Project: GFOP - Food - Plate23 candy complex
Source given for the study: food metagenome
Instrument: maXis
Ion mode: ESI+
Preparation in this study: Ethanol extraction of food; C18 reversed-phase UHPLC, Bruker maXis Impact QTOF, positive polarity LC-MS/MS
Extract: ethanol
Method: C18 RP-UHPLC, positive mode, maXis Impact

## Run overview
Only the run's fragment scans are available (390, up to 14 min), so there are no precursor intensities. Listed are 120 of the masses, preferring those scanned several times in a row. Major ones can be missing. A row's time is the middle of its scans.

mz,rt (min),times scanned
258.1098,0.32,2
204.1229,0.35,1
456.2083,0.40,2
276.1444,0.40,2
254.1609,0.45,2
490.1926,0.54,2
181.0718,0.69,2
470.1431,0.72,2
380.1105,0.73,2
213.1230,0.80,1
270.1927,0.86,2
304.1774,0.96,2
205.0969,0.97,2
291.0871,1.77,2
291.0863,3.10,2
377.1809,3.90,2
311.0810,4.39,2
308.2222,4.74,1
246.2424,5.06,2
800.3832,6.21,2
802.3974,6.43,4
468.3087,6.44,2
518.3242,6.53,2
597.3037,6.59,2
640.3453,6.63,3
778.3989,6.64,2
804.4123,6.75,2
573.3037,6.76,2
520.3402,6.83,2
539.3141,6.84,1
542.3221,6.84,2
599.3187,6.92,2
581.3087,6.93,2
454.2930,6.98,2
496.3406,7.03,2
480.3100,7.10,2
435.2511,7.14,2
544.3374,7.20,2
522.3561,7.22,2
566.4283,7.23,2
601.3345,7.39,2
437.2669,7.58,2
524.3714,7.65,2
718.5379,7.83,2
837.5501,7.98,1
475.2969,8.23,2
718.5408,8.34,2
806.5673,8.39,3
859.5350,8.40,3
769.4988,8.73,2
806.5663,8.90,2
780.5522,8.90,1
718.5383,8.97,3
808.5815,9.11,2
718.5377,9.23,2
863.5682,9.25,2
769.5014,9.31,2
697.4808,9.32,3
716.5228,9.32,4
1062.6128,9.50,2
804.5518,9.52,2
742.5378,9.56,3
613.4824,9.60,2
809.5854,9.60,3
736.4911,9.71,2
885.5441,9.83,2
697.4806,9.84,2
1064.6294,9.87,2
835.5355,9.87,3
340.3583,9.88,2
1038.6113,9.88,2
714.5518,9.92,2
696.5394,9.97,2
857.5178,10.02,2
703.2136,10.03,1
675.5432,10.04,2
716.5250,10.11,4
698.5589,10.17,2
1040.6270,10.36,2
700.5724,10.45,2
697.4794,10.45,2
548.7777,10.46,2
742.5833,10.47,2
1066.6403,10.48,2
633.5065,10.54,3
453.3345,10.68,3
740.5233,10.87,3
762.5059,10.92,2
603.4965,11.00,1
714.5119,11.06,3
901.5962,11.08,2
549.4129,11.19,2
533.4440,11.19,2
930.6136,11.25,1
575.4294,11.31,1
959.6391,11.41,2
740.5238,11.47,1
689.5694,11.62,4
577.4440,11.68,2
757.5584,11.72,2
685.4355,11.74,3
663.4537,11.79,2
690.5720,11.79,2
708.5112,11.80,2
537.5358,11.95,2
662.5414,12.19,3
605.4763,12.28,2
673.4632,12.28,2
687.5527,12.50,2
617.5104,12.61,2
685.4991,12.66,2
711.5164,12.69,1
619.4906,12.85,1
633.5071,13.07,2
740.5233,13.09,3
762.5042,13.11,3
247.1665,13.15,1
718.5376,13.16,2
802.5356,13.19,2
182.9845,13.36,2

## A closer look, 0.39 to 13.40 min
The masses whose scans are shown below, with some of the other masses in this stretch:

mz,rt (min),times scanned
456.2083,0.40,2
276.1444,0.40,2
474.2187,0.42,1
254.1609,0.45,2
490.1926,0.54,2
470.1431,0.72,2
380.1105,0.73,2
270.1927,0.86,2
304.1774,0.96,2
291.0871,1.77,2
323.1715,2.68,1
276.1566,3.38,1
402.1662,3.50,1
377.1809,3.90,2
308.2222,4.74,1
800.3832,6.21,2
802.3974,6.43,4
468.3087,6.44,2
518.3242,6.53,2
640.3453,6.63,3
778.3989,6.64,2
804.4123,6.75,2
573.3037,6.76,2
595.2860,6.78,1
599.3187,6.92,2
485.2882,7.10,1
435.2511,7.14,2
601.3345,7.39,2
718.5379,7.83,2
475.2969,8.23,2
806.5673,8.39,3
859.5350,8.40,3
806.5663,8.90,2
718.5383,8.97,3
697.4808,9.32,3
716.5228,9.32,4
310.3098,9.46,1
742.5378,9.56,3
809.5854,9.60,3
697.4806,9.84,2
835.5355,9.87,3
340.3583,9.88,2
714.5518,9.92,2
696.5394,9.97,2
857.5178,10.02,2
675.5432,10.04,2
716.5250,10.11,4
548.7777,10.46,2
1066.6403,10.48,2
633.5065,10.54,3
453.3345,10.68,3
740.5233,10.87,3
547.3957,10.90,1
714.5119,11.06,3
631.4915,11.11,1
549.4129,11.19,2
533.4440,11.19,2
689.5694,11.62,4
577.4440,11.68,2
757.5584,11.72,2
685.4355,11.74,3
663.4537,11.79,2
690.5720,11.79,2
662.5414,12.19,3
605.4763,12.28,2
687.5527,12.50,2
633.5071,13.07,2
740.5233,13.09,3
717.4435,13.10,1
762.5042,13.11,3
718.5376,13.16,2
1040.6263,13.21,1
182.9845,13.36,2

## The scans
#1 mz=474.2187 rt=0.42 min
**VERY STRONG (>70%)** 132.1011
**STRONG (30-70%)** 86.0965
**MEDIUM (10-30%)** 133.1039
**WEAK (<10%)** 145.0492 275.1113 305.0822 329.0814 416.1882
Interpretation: Best ion formula, uncertain: C18H36NO13+. Another ion of the same compound would help confirm this. Estimated probability 0.87.
Peak assignments: 145.0492 C6H9O4+; 132.1011 C6H14NO2+; 86.0965 C5H12N+

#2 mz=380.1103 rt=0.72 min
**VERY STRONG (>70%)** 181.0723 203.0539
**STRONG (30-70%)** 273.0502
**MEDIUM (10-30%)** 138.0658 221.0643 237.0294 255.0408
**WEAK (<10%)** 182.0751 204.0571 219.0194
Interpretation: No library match. No confident formula.

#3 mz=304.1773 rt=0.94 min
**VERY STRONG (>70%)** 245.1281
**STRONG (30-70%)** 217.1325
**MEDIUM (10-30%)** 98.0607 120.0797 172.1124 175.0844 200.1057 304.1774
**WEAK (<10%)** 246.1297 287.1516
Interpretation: Likely N=C(N)NCCCC1NC(=O)C(Cc2ccccc2)NC1=O or a close isomer (C15H21N5O2, [M+H]+). Estimated probability 0.74. Likely class: Carboxylic acids and derivatives.
Peak assignments: 304.1774 C15H22N5O2+ precursor; 245.1281 C14H17N2O2+ (CH5N3 lost); 217.1325 C13H17N2O+ (C2H5N3O lost); 200.1057 C13H14NO+ (C2H8N4O lost); 175.0844 C8H9N5+•; 120.0797 C8H10N+ (C7H12N4O2 lost)

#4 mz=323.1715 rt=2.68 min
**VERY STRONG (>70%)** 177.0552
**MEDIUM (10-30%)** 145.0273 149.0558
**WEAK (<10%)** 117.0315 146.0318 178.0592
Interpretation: Likely formula C15H22N4O4 ([M+H]+, ion C15H23N4O4+).

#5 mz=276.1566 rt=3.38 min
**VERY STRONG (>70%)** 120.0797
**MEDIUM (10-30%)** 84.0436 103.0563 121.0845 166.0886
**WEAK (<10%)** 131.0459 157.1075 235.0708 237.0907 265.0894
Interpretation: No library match. No confident formula. Small ions: 157.1075 C6H13N4O+, 120.0797 C8H10N+, 84.0436 C4H6NO+.

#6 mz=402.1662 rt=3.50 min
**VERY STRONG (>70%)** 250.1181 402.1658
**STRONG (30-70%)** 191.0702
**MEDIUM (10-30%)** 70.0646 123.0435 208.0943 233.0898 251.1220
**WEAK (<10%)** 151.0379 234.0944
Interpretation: Likely formula C20H23N3O6 ([M+H]+, ion C20H24N3O6+). Estimated probability 0.79.
Peak assignments: 402.1658 C20H24N3O6+ precursor; 250.1181 C12H16N3O3+ (C8H8O3 lost); 191.0702 C11H11O3+; 151.0379 C8H7O3+; 123.0435 C7H7O2+; 70.0646 C4H8N+

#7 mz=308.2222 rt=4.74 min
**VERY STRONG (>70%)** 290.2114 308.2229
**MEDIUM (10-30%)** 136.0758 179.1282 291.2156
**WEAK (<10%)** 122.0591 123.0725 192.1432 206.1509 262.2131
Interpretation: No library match. Tentative formulas, best first: C18H30NO3+, score 0.95. The first would be C18H29NO3 as [M+H]+. If C18H30NO3+: fragments: 290.2114 C18H28NO2+, 136.0758 C8H10NO+, 122.0591 C7H8NO+. Mass differences fit H2O to 290.2114.

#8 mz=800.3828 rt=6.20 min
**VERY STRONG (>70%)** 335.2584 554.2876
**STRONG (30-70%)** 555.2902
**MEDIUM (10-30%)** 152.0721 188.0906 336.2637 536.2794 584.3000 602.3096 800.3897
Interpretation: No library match. No confident formula.

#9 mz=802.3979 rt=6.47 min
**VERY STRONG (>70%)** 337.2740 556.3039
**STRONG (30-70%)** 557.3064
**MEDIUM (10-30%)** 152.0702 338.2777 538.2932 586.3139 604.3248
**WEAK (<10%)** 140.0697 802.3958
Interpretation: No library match. No confident formula. Small ions: 152.0702 C8H10NO2+.

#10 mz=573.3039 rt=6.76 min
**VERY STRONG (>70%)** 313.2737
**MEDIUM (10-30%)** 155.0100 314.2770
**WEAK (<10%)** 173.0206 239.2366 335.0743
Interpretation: Probably LPI 16:0, C25H49O12P, as [M+H]+. Estimated probability 0.90.
Peak assignments: 313.2737 C19H37O3+; 155.0100 C3H8O5P+

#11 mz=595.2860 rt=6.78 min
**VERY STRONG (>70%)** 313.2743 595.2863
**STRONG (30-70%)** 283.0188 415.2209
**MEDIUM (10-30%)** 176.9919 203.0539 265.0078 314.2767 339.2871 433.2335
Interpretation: Comes out with scan 10, and together they fit one molecule, C25H49O12P, as [M+H]+ there and [M+Na]+ here. That would make the ion C25H49NaO12P+.
Peak assignments: 595.2863 C25H49NaO12P+ precursor; 433.2335 C21H38O7P+; 415.2209 C19H37NaO6P+ (C6H12O6 lost); 265.0078 C6H11NaO8P+; 203.0539 C8H11O6+; 176.9919 C3H7NaO5P+

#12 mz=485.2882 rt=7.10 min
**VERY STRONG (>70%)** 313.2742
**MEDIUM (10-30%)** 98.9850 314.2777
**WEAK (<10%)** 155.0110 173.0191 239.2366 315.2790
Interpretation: Best ion formula, uncertain: C22H46O9P+. Another ion of the same compound would help confirm this.

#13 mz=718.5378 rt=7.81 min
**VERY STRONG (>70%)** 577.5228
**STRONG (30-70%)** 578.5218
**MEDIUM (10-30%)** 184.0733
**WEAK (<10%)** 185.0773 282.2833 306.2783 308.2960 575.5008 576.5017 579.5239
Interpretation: Composition C39H77NO8P+; not identified further.

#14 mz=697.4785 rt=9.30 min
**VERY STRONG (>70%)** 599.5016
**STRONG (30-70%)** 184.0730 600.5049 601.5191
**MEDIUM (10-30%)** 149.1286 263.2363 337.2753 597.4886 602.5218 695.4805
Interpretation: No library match. No confident formula.

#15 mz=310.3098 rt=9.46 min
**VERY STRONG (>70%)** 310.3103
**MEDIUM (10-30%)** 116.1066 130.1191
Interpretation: Composition C20H40NO+; not identified further. A better scan would help confirm this. Estimated probability 0.92.
Peak assignments: 310.3103 C20H40NO+ precursor; 116.1066 C6H14NO+ (C14H26 lost)

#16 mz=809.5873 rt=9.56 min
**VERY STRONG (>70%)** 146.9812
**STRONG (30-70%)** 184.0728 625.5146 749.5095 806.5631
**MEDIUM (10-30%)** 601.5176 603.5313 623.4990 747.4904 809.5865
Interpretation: Best ion formula, uncertain: C44H84NNaO8P+. What was isolated is the M+1 isotope of that ion. Estimated probability 0.69.

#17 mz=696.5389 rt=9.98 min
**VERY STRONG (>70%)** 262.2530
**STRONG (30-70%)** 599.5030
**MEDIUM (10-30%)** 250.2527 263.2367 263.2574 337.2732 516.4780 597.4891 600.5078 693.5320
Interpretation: A weak lead: HexCer 34:3;O2, C40H73NO8, [M+H]+. Estimated probability 0.61.
Peak assignments: 599.5030 C39H67O4+; 516.4780 C34H62NO2+ (C6H12O6 lost); 337.2732 C21H37O3+; 263.2367 C18H31O+; 262.2530 C18H32N+; 250.2527 C17H32N+

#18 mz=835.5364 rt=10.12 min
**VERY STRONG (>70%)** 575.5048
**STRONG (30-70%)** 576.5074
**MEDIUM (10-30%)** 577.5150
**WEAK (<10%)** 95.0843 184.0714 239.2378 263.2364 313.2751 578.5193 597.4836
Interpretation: Composition C43H80O13P+; not identified further.

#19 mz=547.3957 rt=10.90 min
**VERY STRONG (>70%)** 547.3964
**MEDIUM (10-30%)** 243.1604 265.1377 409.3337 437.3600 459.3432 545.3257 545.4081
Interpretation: Composition C31H56NaO6+; not identified further. A better scan would help confirm this.

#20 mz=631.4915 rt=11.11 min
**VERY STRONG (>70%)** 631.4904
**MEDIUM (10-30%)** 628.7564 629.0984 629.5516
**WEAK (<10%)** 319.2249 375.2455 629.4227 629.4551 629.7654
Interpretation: Best ion formula, uncertain: C37H68NaO6+. A better scan would help confirm this.

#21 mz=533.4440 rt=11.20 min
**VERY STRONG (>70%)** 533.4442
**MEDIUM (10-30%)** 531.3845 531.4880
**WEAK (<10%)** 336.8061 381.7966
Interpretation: Composition C34H58N2NaO+; not identified further. Another ion of the same compound would help confirm this.

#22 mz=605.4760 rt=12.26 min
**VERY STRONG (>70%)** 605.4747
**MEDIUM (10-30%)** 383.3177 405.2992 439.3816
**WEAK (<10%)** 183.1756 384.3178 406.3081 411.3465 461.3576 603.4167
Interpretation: Composition C35H66NaO6+; not identified further. A better scan would help confirm this.

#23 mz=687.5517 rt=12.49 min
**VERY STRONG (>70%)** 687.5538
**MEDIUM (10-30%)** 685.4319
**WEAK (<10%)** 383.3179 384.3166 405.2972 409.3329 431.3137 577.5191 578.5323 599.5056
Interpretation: Best ion formula, uncertain: C41H76NaO6+. A better scan would help confirm this.

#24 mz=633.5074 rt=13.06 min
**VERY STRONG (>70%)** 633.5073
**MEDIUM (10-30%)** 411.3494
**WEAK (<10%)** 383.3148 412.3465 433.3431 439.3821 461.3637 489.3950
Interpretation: Composition C37H70NaO6+; not identified further. A better scan would help confirm this.

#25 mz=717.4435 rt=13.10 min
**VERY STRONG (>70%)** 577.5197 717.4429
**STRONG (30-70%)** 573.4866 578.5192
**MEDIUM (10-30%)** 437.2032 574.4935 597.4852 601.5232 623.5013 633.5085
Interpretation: Best ion formula, uncertain: C39H67NaO8P+. A better scan would help confirm this.

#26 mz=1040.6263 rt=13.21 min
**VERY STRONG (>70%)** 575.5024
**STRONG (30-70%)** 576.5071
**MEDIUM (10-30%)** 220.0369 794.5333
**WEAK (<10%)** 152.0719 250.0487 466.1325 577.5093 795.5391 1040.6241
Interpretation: Likely formula C51H94NO18P ([M+H]+, ion C51H95NO18P+). Estimated probability 0.82.
Peak assignments: 1040.6241 C51H95NO18P+ precursor; 794.5333 C37H81NO14P+; 575.5024 C37H67O4+; 250.0487 C15H8NO3+; 220.0369 C7H11NO5P+

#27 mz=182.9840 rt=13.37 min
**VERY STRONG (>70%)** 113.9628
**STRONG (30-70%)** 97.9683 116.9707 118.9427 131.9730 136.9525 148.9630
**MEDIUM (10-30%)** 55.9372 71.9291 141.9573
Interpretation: Likely inorganic or metal-containing ion. Estimated probability 0.80.

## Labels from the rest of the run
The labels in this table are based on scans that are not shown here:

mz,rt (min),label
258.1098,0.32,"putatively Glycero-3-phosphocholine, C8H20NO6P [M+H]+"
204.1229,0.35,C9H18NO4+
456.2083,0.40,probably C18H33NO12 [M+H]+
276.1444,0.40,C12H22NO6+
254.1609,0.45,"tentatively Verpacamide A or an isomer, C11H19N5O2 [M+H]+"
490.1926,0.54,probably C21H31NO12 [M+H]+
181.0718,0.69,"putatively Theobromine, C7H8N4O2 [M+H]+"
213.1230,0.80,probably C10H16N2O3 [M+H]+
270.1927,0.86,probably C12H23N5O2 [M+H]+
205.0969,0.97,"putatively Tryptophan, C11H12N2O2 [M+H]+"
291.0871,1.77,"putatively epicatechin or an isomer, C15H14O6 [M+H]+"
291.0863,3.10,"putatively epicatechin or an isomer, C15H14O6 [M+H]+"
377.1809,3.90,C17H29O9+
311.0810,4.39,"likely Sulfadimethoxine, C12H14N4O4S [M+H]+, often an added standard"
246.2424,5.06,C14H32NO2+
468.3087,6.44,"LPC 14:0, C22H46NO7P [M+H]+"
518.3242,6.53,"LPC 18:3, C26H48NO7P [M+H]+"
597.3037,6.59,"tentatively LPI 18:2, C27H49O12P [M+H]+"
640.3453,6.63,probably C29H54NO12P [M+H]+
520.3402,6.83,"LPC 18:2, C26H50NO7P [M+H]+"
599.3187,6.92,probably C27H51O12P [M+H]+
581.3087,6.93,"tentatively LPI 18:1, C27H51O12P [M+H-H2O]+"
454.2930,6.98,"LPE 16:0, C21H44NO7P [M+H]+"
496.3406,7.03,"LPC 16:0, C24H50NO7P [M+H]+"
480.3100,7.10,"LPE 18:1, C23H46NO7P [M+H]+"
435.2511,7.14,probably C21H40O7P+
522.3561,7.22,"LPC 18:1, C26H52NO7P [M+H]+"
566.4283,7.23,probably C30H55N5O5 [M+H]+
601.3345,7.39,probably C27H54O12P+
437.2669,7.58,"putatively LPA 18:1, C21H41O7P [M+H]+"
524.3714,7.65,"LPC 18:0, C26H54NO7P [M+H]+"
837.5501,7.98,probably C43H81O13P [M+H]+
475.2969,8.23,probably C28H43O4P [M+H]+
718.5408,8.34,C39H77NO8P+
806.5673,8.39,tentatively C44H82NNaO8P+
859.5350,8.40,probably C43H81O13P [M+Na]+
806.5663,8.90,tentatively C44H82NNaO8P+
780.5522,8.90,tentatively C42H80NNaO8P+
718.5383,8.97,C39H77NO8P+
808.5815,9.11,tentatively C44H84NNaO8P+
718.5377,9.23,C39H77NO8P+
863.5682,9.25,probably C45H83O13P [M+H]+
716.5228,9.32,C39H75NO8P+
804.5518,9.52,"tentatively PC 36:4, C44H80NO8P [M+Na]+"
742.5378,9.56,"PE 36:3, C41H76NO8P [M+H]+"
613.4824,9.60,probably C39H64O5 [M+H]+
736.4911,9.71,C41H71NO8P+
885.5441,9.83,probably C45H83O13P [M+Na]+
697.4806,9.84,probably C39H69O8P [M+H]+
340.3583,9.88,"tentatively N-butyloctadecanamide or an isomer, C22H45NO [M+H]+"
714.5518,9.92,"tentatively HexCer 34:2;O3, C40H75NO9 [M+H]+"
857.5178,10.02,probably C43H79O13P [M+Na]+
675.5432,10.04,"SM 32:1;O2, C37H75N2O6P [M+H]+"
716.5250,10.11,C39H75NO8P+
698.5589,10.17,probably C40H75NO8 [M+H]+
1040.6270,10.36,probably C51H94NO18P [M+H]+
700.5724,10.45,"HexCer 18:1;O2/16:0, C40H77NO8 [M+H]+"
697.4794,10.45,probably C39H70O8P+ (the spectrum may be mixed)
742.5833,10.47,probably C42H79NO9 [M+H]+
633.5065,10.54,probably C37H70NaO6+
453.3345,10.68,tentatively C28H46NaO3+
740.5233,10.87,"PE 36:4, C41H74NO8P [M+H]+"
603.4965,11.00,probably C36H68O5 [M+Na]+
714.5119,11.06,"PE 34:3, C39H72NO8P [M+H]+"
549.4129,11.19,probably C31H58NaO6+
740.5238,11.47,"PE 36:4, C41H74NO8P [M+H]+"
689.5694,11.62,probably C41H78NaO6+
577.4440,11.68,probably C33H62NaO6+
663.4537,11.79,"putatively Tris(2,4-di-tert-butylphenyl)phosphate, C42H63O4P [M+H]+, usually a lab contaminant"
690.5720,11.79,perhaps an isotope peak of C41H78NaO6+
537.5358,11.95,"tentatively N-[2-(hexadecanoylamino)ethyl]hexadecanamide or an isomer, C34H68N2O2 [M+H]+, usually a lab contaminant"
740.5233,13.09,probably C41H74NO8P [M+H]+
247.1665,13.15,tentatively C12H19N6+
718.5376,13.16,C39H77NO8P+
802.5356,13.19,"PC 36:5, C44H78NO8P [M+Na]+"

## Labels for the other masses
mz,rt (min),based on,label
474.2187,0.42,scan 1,tentatively C18H36NO13+
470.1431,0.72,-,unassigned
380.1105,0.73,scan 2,unassigned
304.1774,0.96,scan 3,"likely N=C(N)NCCCC1NC(=O)C(Cc2ccccc2)NC1=O or an isomer, C15H21N5O2 [M+H]+"
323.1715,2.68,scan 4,probably C15H22N4O4 [M+H]+
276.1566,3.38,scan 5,unassigned
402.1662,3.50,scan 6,probably C20H23N3O6 [M+H]+
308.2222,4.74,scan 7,unassigned
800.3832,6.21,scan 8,unassigned
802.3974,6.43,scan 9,unassigned
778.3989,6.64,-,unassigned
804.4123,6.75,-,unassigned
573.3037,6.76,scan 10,"likely LPI 16:0, C25H49O12P [M+H]+"
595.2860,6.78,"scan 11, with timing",probably [M+Na]+ of the molecule that gives 573.3037 (likely LPI 16:0)
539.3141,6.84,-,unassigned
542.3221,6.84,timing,probably [M+Na]+ of the molecule that gives 520.3402 (LPC 18:2)
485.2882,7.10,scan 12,tentatively C22H46O9P+
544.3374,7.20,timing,probably [M+Na]+ of the molecule that gives 522.3561 (LPC 18:1)
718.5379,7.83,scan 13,probably C39H77NO8P+
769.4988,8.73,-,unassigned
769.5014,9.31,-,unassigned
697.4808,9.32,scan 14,unassigned
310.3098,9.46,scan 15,probably C20H40NO+
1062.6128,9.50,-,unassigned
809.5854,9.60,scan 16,perhaps an isotope peak of C44H84NNaO8P+
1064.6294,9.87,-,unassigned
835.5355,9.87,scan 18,probably C43H80O13P+
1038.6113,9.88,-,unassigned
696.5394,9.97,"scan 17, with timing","tentatively HexCer 34:3;O2, C40H73NO8 [M+H]+, though it may just be [M+H-H2O]+ of the molecule that gives 714.5518 (tentatively HexCer 34:2;O3)"
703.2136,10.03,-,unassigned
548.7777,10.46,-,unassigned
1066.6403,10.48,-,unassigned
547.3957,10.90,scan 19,probably C31H56NaO6+
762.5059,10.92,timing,probably [M+Na]+ of the molecule that gives 740.5233 (PE 36:4)
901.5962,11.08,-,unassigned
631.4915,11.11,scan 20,tentatively C37H68NaO6+
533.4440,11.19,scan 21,probably C34H58N2NaO+
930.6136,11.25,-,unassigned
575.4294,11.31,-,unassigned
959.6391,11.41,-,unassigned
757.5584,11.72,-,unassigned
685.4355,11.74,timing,"probably [M+Na]+ of the molecule that gives 663.4537 (putatively Tris(2,4-di-tert-butylphenyl)phosphate), usually a lab contaminant"
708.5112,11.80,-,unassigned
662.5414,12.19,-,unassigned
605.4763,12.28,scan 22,probably C35H66NaO6+
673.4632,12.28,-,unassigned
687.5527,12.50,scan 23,tentatively C41H76NaO6+
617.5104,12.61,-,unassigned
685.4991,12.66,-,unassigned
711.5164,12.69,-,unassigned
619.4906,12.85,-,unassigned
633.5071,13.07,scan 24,probably C37H70NaO6+
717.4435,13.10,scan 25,tentatively C39H67NaO8P+
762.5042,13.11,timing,probably [M+Na]+ of the molecule that gives 740.5233 (C41H74NO8P)
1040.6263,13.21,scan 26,probably C51H94NO18P [M+H]+
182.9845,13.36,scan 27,probably an inorganic or metal-containing ion

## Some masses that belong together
- At 6.76 min, 2 masses probably come from one molecule, likely LPI 16:0 (C25H49O12P): 573.3037 [M+H]+ and 595.2860 [M+Na]+.
- At 6.83 min, 2 masses probably come from one molecule, LPC 18:2 (C26H50NO7P): 520.3402 [M+H]+ and 542.3221 [M+Na]+.
- At 7.22 min, 2 masses probably come from one molecule, LPC 18:1 (C26H52NO7P): 522.3561 [M+H]+ and 544.3374 [M+Na]+.
- At 10.87 min, 2 masses probably come from one molecule, PE 36:4 (C41H74NO8P): 740.5233 [M+H]+ and 762.5059 [M+Na]+.
- At 11.79 min, 2 masses probably come from one molecule, putatively Tris(2,4-di-tert-butylphenyl)phosphate (C42H63O4P), usually a lab contaminant: 663.4537 [M+H]+ and 685.4355 [M+Na]+.
- At 13.09 min, 2 masses probably come from one molecule, C41H74NO8P: 740.5233 [M+H]+ and 762.5042 [M+Na]+.